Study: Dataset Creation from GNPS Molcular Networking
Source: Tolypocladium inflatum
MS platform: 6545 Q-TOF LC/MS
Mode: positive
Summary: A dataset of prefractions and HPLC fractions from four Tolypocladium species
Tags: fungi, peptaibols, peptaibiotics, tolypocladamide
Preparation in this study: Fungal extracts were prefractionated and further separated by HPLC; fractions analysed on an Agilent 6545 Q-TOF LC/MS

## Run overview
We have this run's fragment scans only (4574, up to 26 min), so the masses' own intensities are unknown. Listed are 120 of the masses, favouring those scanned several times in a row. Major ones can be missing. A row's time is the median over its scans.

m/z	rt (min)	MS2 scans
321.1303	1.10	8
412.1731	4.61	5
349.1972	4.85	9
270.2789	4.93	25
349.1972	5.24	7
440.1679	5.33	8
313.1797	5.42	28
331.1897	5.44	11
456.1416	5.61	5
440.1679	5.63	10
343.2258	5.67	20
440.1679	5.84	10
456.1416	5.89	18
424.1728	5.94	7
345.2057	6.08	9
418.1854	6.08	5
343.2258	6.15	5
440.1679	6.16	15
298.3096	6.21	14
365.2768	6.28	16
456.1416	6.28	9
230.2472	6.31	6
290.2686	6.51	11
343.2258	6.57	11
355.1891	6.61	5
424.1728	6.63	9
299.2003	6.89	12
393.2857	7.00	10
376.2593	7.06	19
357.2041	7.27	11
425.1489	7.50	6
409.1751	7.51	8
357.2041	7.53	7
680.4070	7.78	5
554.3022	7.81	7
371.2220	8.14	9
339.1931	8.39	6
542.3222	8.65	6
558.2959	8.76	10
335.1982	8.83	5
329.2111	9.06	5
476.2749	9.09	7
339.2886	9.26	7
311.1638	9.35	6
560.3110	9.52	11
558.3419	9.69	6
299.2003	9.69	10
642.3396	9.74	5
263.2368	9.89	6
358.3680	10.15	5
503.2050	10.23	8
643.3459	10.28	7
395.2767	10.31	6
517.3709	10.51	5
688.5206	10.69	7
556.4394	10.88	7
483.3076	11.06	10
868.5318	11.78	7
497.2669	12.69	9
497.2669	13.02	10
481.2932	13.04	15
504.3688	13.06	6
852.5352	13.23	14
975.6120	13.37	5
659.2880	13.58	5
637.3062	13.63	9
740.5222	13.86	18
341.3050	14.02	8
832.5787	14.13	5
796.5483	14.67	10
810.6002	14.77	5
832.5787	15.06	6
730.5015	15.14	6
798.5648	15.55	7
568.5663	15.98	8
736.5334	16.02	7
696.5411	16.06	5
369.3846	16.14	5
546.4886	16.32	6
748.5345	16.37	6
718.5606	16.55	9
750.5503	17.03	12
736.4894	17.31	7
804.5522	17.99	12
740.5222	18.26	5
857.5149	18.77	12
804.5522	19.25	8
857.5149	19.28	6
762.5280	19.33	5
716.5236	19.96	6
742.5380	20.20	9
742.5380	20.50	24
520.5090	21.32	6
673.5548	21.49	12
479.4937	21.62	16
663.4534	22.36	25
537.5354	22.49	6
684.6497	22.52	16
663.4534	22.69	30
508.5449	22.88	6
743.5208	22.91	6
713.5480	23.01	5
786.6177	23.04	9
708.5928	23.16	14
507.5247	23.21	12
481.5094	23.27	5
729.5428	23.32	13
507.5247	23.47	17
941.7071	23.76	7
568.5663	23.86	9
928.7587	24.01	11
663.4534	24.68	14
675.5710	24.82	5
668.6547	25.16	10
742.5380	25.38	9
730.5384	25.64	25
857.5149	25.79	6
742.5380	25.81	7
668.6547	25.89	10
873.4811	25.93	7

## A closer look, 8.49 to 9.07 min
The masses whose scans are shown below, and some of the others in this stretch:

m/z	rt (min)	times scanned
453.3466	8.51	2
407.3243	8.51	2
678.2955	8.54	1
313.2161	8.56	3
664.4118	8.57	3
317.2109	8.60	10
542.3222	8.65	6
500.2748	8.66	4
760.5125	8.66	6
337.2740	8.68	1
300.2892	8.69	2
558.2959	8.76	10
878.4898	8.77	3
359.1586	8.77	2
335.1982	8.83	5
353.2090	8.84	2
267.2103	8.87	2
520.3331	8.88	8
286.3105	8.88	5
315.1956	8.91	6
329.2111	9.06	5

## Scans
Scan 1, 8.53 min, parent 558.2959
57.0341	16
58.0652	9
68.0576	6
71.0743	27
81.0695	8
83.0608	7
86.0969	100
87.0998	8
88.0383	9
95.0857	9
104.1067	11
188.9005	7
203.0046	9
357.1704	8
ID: Composition C26H50KNO7P+; not identified further. Another ion of the same compound would help confirm this. Confidence 0.92.
Peak formulas, by exact mass: 104.1067: C5H14NO+; 95.0857: C7H11+; 86.0969: C5H12N+; 81.0695: C6H9+; 58.0652: C3H8N+; 57.0341: C3H5O+

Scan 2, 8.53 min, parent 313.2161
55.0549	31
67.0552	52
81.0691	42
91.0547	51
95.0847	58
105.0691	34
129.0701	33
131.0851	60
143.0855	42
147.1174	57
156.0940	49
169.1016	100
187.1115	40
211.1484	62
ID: Composition C21H29O2+; not identified further. Confidence 0.99.
Peak formulas, by exact mass: 211.1484: C16H19+; 187.1115: C13H15O+; 169.1016: C13H13+; 156.0940: C12H12+•; 147.1174: C11H15+; 143.0855: C11H11+; 131.0851: C10H11+; 129.0701: C10H9+; 105.0691: C8H9+; 95.0847: C7H11+; 91.0547: C7H7+; 81.0691: C6H9+; 67.0552: C5H7+; 55.0549: C4H7+

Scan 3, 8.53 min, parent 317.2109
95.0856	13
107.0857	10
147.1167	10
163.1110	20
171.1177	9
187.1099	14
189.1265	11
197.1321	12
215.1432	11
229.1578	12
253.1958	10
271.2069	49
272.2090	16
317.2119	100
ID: Ion C20H29O3+, likely [M+H]+ of C20H28O3; structure open. Confidence 0.93.
Candidates for C20H28O3 [M+H]+, with the chance of each: 7-oxo-13-epi-pimara-8,15-dien-18-oic acid, C=CC1(C)CCC2=C(C1)C(=O)CC1C(C)(C(=O)O)CCCC21C, p=15%; C=CC1(C)CCC2=C(CCC3C(C)(C(=O)O)CCCC23C)C1=O, p=9%; C=CC1(C)CC2CCC3C(C)(C(=O)O)CCCC3(C)C2=CC1=O, p=6%; CC(C)C1=CCC2C(=CCC3C(C)(C(=O)O)CCCC23C)C1=O, p=5%; C=C1C(=O)C23CCC4C(C)(C(=O)O)CCCC4(C)C2CCC1C3, p=4%; something else, p=61%
Peak formulas, by exact mass: 317.2119: precursor; 253.1958: C19H25+ (loss of CH2O2 + H2O); 215.1432: C15H19O+; 197.1321: C15H17+; 171.1177: C13H15+; 163.1110: C11H15O+; 147.1167: C11H15+; 107.0857: C8H11+; 95.0856: C7H11+

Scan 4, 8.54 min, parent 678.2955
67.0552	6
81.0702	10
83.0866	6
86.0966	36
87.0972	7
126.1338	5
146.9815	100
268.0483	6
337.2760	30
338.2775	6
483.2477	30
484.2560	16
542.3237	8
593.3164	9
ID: Small ions: 86.0966 C5H12N+, 81.0702 C6H9+. No formula scored well. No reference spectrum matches.

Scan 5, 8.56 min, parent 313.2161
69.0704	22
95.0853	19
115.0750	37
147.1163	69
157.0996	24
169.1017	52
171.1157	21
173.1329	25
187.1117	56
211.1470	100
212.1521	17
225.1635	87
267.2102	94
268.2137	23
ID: Composition C21H29O2+; not identified further. Confidence 1.00.
Peak formulas, by exact mass: 267.2102: C20H27+ (loss of CH2O2); 225.1635: C17H21+ (loss of C4H8O2); 187.1117: C13H15O+; 173.1329: C13H17+; 169.1017: C13H13+; 147.1163: C11H15+; 115.0750: C6H11O2+; 95.0853: C7H11+; 69.0704: C5H9+

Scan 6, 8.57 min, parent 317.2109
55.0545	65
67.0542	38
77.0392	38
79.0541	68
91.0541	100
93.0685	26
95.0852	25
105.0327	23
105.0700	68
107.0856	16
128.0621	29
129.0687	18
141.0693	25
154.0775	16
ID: Ion C20H29O3+, likely [M+H]+ of C20H28O3; structure open. Confidence 0.89.
Peak formulas, by exact mass: 154.0775: C12H10+•; 141.0693: C11H9+; 128.0621: C10H8+•; 107.0856: C8H11+; 105.0700: C8H9+; 105.0327: C7H5O+; 95.0852: C7H11+; 91.0541: C7H7+; 79.0541: C6H7+; 77.0392: C6H5+; 67.0542: C5H7+; 55.0545: C4H7+

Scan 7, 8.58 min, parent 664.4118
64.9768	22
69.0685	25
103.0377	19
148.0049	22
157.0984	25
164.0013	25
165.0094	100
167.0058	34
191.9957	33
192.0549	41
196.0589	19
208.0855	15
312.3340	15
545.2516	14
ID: No formula scored well. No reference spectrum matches.

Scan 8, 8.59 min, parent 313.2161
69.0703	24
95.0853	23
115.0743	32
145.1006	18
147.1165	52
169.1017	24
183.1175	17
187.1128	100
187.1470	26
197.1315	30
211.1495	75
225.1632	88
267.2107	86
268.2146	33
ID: Ion C21H29O2+, likely [M+H]+ of C21H28O2; structure open. Confidence 0.82.
Peak formulas, by exact mass: 267.2107: C20H27+ (loss of CH2O2); 225.1632: C17H21+ (loss of C4H8O2); 187.1128: C13H15O+; 183.1175: C14H15+; 169.1017: C13H13+; 147.1165: C11H15+; 145.1006: C11H13+; 95.0853: C7H11+; 69.0703: C5H9+

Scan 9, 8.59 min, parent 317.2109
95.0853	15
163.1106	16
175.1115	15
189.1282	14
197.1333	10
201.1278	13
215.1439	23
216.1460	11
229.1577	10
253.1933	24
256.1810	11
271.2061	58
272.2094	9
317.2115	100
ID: Ion C20H29O3+, likely [M+H]+ of C20H28O3; structure open. Confidence 0.79.
Peak formulas, by exact mass: 317.2115: precursor; 271.2061: C19H27O+ (loss of CH2O2); 215.1439: C15H19O+; 201.1278: C14H17O+; 197.1333: C15H17+; 189.1282: C13H17O+; 175.1115: C12H15O+; 95.0853: C7H11+

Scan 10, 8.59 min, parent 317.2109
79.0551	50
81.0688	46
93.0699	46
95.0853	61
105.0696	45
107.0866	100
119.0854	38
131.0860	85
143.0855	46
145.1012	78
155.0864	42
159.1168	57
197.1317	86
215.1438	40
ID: Ion C20H29O3+, likely [M+H]+ of C20H28O3; structure open. Confidence 0.84.
Candidates for C20H28O3 [M+H]+, with the chance of each: CC(C)c1ccc2c(c1)C(O)CC1C(C)(C(=O)O)CCCC21C, p=7%; CC(C)(O)c1ccc2c(c1)CCC1C(C)(C(=O)O)CCCC21C, p=6%; something else, p=87%
Peak formulas, by exact mass: 215.1438: C15H19O+; 197.1317: C15H17+; 159.1168: C12H15+; 155.0864: C12H11+; 145.1012: C11H13+; 143.0855: C11H11+; 131.0860: C10H11+; 119.0854: C9H11+; 105.0696: C8H9+; 95.0853: C7H11+; 93.0699: C7H9+; 79.0551: C6H7+

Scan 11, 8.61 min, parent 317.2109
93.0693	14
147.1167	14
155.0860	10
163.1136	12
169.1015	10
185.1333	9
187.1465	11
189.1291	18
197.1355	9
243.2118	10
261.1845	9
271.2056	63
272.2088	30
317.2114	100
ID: Ion C20H29O3+, likely [M+H]+ of C20H28O3; structure open. Confidence 0.71.
Peak formulas, by exact mass: 317.2114: precursor; 271.2056: C19H27O+ (loss of CH2O2); 261.1845: C17H25O2+ (loss of C3H4O); 243.2118: C18H27+ (loss of C2H2O3); 185.1333: C14H17+; 169.1015: C13H13+; 155.0860: C12H11+; 147.1167: C11H15+; 93.0693: C7H9+

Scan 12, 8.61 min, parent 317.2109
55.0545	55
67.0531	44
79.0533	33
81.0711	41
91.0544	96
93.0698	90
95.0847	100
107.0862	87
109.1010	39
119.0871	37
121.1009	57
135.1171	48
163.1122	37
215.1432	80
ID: Ion C20H29O3+, likely [M+H]+ of C20H28O3; structure open. Confidence 0.84.
Peak formulas, by exact mass: 215.1432: C15H19O+; 163.1122: C11H15O+; 135.1171: C10H15+; 121.1009: C9H13+; 109.1010: C8H13+; 107.0862: C8H11+; 95.0847: C7H11+; 93.0698: C7H9+; 91.0544: C7H7+; 79.0533: C6H7+; 55.0545: C4H7+

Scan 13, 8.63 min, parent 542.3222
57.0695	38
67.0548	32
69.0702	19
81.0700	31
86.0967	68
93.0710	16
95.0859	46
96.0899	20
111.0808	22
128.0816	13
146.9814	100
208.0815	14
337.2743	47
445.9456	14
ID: Tentatively the lipid LPC 18:2 (C26H50NO7P, [M+Na]+). A better scan would help confirm this. Confidence 0.68.
Peak formulas, by exact mass: 337.2743: C21H37O3+; 146.9814: C2H5NaO4P+; 111.0808: C7H11O+; 95.0859: C7H11+; 86.0967: C5H12N+; 81.0700: C6H9+; 69.0702: C5H9+; 67.0548: C5H7+; 57.0695: C4H9+

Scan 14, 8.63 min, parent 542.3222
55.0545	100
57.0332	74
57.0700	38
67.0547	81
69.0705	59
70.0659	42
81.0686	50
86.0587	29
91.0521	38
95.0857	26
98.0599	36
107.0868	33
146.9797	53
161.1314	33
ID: Tentatively the lipid LPC 18:2 (C26H50NO7P, [M+Na]+). A better scan would help confirm this. Confidence 0.54.
Peak formulas, by exact mass: 98.0599: C5H8NO+; 95.0857: C7H11+; 70.0659: C4H8N+; 69.0705: C5H9+; 67.0547: C5H7+; 57.0700: C4H9+; 57.0332: C3H5O+; 55.0545: C4H7+

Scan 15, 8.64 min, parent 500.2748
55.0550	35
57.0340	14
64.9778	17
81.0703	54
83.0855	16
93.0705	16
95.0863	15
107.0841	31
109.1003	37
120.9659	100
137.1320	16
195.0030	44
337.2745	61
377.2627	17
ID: Composition C23H44NNaO7P+; not identified further. A better scan would help confirm this. Confidence 0.98.
Peak formulas, by exact mass: 337.2745: C21H37O3+; 195.0030: C3H9NaO6P+; 137.1320: C10H17+; 109.1003: C8H13+; 95.0863: C7H11+; 93.0705: C7H9+; 83.0855: C6H11+; 81.0703: C6H9+; 57.0340: C3H5O+; 55.0550: C4H7+

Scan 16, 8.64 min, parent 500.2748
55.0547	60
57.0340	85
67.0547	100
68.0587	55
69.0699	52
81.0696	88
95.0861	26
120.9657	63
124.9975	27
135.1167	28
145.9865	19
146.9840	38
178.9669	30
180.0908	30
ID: [M+Na]+ of LPE 18:2, C23H44NO7P. A better scan would help confirm this. Confidence 0.92.
Peak formulas, by exact mass: 146.9840: C4H4O4P+; 135.1167: C10H15+; 95.0861: C7H11+; 81.0696: C6H9+; 69.0699: C5H9+; 67.0547: C5H7+; 57.0340: C3H5O+; 55.0547: C4H7+

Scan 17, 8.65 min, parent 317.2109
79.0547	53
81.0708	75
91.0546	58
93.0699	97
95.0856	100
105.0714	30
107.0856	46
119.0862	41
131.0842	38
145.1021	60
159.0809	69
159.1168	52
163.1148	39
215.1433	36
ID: Ion C20H29O3+, likely [M+H]+ of C20H28O3; structure open. Confidence 0.74.
Peak formulas, by exact mass: 215.1433: C15H19O+; 159.1168: C12H15+; 159.0809: C11H11O+; 145.1021: C11H13+; 119.0862: C9H11+; 107.0856: C8H11+; 95.0856: C7H11+; 93.0699: C7H9+; 91.0546: C7H7+; 81.0708: C6H9+; 79.0547: C6H7+

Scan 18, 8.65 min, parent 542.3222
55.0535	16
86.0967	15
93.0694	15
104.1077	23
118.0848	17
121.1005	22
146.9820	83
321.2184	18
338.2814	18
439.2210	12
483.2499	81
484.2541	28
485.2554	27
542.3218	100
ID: Tentatively the lipid LPC 18:2 (C26H50NO7P, [M+Na]+). Confidence 0.58.
Peak formulas, by exact mass: 542.3218: precursor; 439.2210: C21H37NaO6P+; 321.2184: C16H34O4P+; 146.9820: C2H5NaO4P+; 121.1005: C9H13+; 104.1077: C5H14NO+; 93.0694: C7H9+; 86.0967: C5H12N+; 55.0535: C4H7+

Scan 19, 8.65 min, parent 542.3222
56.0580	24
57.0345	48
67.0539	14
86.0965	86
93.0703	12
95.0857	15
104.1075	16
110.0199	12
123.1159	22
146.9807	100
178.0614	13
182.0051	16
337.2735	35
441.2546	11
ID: Ion formula probably C26H50NNaO7P+. A better scan would help confirm this. Confidence 0.80.
Peak formulas, by exact mass: 337.2735: C21H37O3+; 178.0614: C4H14NNaO3P+; 104.1075: C5H14NO+; 95.0857: C7H11+; 93.0703: C7H9+; 86.0965: C5H12N+; 67.0539: C5H7+; 57.0345: C3H5O+

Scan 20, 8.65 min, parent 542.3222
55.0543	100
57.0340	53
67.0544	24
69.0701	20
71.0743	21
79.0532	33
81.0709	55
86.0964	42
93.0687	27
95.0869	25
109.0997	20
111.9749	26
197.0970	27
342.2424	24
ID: Ion C26H50NNaO7P+, likely [M+Na]+ of C26H50NO7P; structure open. A better scan would help confirm this. Confidence 0.91.
Peak formulas, by exact mass: 197.0970: C14H13O+; 86.0964: C5H12N+; 81.0709: C6H9+; 69.0701: C5H9+; 67.0544: C5H7+; 57.0340: C3H5O+; 55.0543: C4H7+

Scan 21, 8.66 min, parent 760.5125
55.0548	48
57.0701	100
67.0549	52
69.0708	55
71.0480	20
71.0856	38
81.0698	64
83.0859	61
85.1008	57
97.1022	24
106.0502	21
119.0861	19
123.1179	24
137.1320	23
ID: Probably PS 34:2, C40H74NO10P, as [M+H]+. Confidence 0.80.
Peak formulas, by exact mass: 137.1320: C10H17+; 123.1179: C9H15+; 119.0861: C9H11+; 106.0502: C3H8NO3+; 97.1022: C7H13+; 85.1008: C6H13+; 83.0859: C6H11+; 81.0698: C6H9+; 71.0856: C5H11+; 69.0708: C5H9+; 67.0549: C5H7+; 57.0701: C4H9+; 55.0548: C4H7+

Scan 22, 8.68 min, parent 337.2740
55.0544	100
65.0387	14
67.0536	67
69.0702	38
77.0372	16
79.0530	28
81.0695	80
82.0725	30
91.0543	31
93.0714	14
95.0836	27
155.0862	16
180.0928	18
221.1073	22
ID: Composition C21H37O3+; not identified further. May be an in-source fragment. Confidence 1.00.
Peak formulas, by exact mass: 155.0862: C12H11+; 91.0543: C7H7+; 81.0695: C6H9+; 69.0702: C5H9+; 67.0536: C5H7+; 65.0387: C5H5+; 55.0544: C4H7+

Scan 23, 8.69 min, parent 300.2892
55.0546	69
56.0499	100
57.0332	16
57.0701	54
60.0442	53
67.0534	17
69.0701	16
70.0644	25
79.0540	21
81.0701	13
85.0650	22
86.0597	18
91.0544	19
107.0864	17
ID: Ion formula probably C18H38NO2+. Confidence 0.87.
Peak formulas, by exact mass: 107.0864: C8H11+; 91.0544: C7H7+; 86.0597: C4H8NO+; 85.0650: C5H9O+; 81.0701: C6H9+; 79.0540: C6H7+; 70.0644: C4H8N+; 69.0701: C5H9+; 67.0534: C5H7+; 60.0442: C2H6NO+; 57.0701: C4H9+; 57.0332: C3H5O+; 56.0499: C3H6N+; 55.0546: C4H7+

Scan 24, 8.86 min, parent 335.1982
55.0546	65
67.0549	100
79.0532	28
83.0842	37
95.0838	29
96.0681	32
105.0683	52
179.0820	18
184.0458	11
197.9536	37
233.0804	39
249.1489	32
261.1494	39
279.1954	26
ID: Composition C21H28NaO2+; not identified further. Another ion of the same compound would help confirm this.

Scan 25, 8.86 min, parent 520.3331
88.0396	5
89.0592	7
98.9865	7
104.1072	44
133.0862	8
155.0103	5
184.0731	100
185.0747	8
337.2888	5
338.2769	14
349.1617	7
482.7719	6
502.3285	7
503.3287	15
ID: Small ions: 133.0862 C6H13O3+, 104.1072 C5H14NO+. No formula scored well. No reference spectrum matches.

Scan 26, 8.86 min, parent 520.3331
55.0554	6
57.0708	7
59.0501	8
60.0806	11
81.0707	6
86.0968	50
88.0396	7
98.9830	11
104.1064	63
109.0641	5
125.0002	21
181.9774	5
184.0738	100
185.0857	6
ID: Small ions: 88.0396 C3H6NO2+, 86.0968 C5H12N+, 60.0806 C3H10N+. No formula scored well. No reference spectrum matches.

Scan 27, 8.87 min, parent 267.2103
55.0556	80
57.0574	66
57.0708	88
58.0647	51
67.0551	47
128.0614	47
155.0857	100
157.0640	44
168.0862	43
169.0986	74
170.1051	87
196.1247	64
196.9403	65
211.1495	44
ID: Ion formula probably C20H27+. A better scan would help confirm this. Some main peaks are unassigned, so the spectrum may be mixed.

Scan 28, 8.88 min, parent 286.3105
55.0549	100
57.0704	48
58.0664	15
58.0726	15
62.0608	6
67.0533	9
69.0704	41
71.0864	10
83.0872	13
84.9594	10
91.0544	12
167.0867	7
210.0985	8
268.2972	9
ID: Composition C18H40NO+; not identified further. A better scan would help confirm this. Confidence 0.97.
Peak formulas, by exact mass: 71.0864: C5H11+; 69.0704: C5H9+; 67.0533: C5H7+; 62.0608: C2H8NO+; 57.0704: C4H9+; 55.0549: C4H7+

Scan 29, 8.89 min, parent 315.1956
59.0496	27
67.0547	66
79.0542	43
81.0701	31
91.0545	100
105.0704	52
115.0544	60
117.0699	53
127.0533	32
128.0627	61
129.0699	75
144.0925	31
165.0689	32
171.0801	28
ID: Ion C20H27O3+, likely [M+H]+ of C20H26O3; structure open. Confidence 0.87.
Peak formulas, by exact mass: 171.0801: C12H11O+; 144.0925: C11H12+•; 129.0699: C10H9+; 128.0627: C10H8+•; 117.0699: C9H9+; 115.0544: C9H7+; 105.0704: C8H9+; 91.0545: C7H7+; 81.0701: C6H9+; 79.0542: C6H7+; 67.0547: C5H7+; 59.0496: C3H7O+

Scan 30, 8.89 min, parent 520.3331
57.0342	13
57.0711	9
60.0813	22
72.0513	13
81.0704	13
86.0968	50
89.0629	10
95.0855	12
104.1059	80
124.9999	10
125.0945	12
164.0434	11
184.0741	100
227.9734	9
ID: Small ions: 95.0855 C7H11+, 86.0968 C5H12N+, 81.0704 C6H9+. No formula scored well. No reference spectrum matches.

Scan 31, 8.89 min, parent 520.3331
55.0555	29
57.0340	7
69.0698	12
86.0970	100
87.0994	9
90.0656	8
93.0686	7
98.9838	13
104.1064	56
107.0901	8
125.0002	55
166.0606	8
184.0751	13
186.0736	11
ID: Composition C22H50NO12+; not identified further. Confidence 0.92. Class: Organooxygen compounds. A better scan would help confirm this.
Peak formulas, by exact mass: 184.0751: C12H10NO+; 69.0698: C5H9+; 57.0340: C3H5O+

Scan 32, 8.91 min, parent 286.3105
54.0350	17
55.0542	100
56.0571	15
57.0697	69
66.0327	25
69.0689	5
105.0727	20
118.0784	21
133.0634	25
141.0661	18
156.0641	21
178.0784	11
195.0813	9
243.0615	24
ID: Ion formula probably C18H40NO+.

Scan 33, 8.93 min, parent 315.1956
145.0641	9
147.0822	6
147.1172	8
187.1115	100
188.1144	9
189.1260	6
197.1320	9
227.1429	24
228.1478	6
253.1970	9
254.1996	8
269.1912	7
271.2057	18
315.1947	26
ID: [M+H]+ of C20H26O3; a weak lead is CC(C)c1ccc2c(c1)C(=O)CC1C(C)(C(=O)O)CCCC21C or something close to it. Confidence 0.58.
Candidates for C20H26O3 [M+H]+, with the chance of each: CC(C)c1ccc2c(c1)C(=O)CC1C(C)(C(=O)O)CCCC21C, p=43%; CC(C)c1ccc2c(c1)C(=O)CC1C(C)(OC=O)CCCC21C, p=6%; something else, p=51%
Peak formulas, by exact mass: 315.1947: precursor; 271.2057: C19H27O+ (loss of CO2); 227.1429: C16H19O+ (loss of C4H8O2); 197.1320: C15H17+; 187.1115: C13H15O+; 147.1172: C11H15+; 145.0641: C10H9O+

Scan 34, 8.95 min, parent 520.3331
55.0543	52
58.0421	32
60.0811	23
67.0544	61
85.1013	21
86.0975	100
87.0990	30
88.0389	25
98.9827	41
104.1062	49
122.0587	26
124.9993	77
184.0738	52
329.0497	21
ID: Small ions: 88.0389 C3H6NO2+, 85.1013 C6H13+, 67.0544 C5H7+, 60.0811 C3H10N+, 55.0543 C4H7+. No formula scored well. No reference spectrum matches.

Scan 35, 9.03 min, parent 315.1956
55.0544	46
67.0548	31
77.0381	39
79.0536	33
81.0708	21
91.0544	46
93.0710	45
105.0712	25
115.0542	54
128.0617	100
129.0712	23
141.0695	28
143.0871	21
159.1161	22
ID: Ion C20H27O3+, likely [M+H]+ of C20H26O3; structure open. Confidence 0.86.
Peak formulas, by exact mass: 159.1161: C12H15+; 141.0695: C11H9+; 128.0617: C10H8+•; 115.0542: C9H7+; 91.0544: C7H7+; 81.0708: C6H9+; 79.0536: C6H7+; 77.0381: C6H5+; 67.0548: C5H7+; 55.0544: C4H7+

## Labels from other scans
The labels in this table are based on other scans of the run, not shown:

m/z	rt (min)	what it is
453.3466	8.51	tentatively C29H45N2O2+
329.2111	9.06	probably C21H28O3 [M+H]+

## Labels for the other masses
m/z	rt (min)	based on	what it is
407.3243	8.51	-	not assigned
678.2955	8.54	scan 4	not assigned
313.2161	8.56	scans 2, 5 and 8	probably C21H28O2 [M+H]+
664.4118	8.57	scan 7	not assigned
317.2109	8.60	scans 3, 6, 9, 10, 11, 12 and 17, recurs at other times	probably C20H28O3 [M+H]+ (perhaps background, or a peak's tail)
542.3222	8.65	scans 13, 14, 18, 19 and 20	tentatively LPC 18:2, C26H50NO7P [M+Na]+
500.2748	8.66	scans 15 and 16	likely LPE 18:2, C23H44NO7P [M+Na]+
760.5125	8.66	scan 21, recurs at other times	likely PS 34:2, C40H74NO10P [M+H]+ (perhaps background, or a peak's tail)
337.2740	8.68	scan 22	C21H37O3+
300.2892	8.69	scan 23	tentatively C18H38NO2+
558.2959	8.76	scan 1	probably C26H50KNO7P+
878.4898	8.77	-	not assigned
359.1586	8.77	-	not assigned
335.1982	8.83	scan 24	probably C21H28NaO2+
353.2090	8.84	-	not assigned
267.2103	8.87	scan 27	tentatively C20H27+ (the spectrum may be mixed)
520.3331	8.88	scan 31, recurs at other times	probably C22H50NO12+ (perhaps background, or a peak's tail)
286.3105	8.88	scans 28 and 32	probably C18H40NO+
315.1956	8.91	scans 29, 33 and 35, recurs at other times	tentatively CC(C)c1ccc2c(c1)C(=O)CC1C(C)(C(=O)O)CCCC21C or an isomer, C20H26O3 [M+H]+ (perhaps background, or a peak's tail)